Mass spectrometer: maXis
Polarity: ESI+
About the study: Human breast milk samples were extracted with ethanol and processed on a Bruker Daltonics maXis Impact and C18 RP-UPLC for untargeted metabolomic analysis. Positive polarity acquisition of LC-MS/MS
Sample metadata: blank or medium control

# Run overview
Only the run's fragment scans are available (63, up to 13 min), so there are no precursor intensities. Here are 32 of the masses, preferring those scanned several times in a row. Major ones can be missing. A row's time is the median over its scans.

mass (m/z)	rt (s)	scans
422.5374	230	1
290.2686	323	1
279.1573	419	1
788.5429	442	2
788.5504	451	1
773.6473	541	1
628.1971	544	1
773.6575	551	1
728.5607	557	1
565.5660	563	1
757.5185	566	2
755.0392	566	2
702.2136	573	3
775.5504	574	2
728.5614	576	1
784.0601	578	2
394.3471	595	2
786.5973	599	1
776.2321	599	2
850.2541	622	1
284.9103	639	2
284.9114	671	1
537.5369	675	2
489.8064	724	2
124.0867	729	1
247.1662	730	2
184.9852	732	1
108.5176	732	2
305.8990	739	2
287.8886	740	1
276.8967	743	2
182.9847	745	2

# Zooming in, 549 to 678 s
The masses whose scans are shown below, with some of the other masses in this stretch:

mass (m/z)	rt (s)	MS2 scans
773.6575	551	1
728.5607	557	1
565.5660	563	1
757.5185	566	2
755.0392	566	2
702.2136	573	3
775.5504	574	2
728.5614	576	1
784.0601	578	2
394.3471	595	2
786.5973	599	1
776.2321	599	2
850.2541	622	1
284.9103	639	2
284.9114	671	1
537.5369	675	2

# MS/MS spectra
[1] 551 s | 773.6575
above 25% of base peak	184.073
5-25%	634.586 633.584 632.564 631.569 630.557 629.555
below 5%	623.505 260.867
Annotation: Ion C44H90N2O6P+, likely [M+H]+ of C44H89N2O6P; structure open. This scan alone may not settle the call. Estimated probability 0.75.
Assigned peaks:
- 184.073: C5H15NO4P+
- 630.557: C37H77NO4P+

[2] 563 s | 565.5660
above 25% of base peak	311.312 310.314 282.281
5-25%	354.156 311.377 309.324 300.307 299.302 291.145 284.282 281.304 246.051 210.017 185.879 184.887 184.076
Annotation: The ion is C36H73N2O2+. This scan alone may not settle the call.

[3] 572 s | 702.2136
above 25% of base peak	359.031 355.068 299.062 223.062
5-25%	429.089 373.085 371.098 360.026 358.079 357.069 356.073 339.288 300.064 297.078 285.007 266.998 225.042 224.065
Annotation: Likely siloxane background ion. Estimated probability 0.95.

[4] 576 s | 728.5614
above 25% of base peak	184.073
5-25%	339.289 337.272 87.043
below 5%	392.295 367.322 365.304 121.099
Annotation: Ion formula probably C41H79NO7P+. Estimated probability 0.82. Likely class: Glycerophospholipids. This scan alone may not settle the call.
Assigned peaks:
- 87.043: C4H7O2+
- 184.073: C5H15NO4P+
- 339.289: C21H39O3+
- 365.304: C23H41O3+
- 367.322: C23H43O3+
- 392.295: C27H38NO+

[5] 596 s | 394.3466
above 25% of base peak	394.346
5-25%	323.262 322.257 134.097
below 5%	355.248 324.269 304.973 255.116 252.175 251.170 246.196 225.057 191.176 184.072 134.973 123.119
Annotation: Likely DODPA, CC(C)(C)CC(C)(C)c1ccc(Nc2ccc(C(C)(C)CC(C)(C)C)cc2)cc1 or a close isomer (C28H43N, [M+H]+). Estimated probability 0.76. Likely class: Benzene and substituted derivatives. This scan alone may not settle the call.
Assigned peaks:
- 134.097: C9H12N+
- 323.262: C23H33N+•
- 324.269: C23H34N+
- 394.346: C28H44N+ (precursor)
Possible structures for C28H43N [M+H]+ (probability):
- DODPA, CC(C)(C)CC(C)(C)c1ccc(Nc2ccc(C(C)(C)CC(C)(C)C)cc2)cc1: 43%
- CCCCCC(C)(C)c1ccc(Nc2ccc(C(C)(C)CCCCC)cc2)cc1: 12%
- CCC(C)(C)C(C)(C)c1ccc(Nc2ccc(C(C)(C)C(C)(C)CC)cc2)cc1: 4%
- CCCC(C)C(C)(C)c1ccc(Nc2ccc(C(C)(C)C(C)CCC)cc2)cc1: 3%
- not listed: 38%

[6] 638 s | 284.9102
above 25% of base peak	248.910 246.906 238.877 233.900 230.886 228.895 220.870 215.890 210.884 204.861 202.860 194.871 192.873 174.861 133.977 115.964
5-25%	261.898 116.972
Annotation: Likely inorganic or metal-containing ion. Estimated probability 0.80.

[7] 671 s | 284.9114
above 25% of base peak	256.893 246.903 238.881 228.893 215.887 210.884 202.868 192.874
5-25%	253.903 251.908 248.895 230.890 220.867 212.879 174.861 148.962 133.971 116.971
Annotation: Likely inorganic or metal-containing ion. Estimated probability 0.80.

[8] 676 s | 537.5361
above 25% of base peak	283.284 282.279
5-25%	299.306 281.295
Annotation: Tentatively N-[2-(hexadecanoylamino)ethyl]hexadecanamide, CCCCCCCCCCCCCCCC(=O)NCCNC(=O)CCCCCCCCCCCCCCC or a related isomer (C34H68N2O2, [M+H]+). This scan alone may not settle the call. Estimated probability 0.70.
Assigned peaks:
- 281.295: C18H37N2+
- 282.279: C18H36NO+
- 299.306: C18H39N2O+

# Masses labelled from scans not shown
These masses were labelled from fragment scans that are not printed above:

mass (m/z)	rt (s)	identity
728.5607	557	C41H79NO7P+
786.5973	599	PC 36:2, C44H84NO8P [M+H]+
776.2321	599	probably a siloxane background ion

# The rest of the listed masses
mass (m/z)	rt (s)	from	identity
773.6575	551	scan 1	probably C44H89N2O6P [M+H]+
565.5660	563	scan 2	probably C36H73N2O2+
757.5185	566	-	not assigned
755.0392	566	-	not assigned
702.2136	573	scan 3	probably a siloxane background ion
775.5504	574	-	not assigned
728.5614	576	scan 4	tentatively C41H79NO7P+
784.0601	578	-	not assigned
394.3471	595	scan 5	likely DODPA or an isomer, C28H43N [M+H]+, usually a lab contaminant
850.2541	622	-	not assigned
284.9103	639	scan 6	probably an inorganic or metal-containing ion
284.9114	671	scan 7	probably an inorganic or metal-containing ion
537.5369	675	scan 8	tentatively N-[2-(hexadecanoylamino)ethyl]hexadecanamide or an isomer, C34H68N2O2 [M+H]+, usually a lab contaminant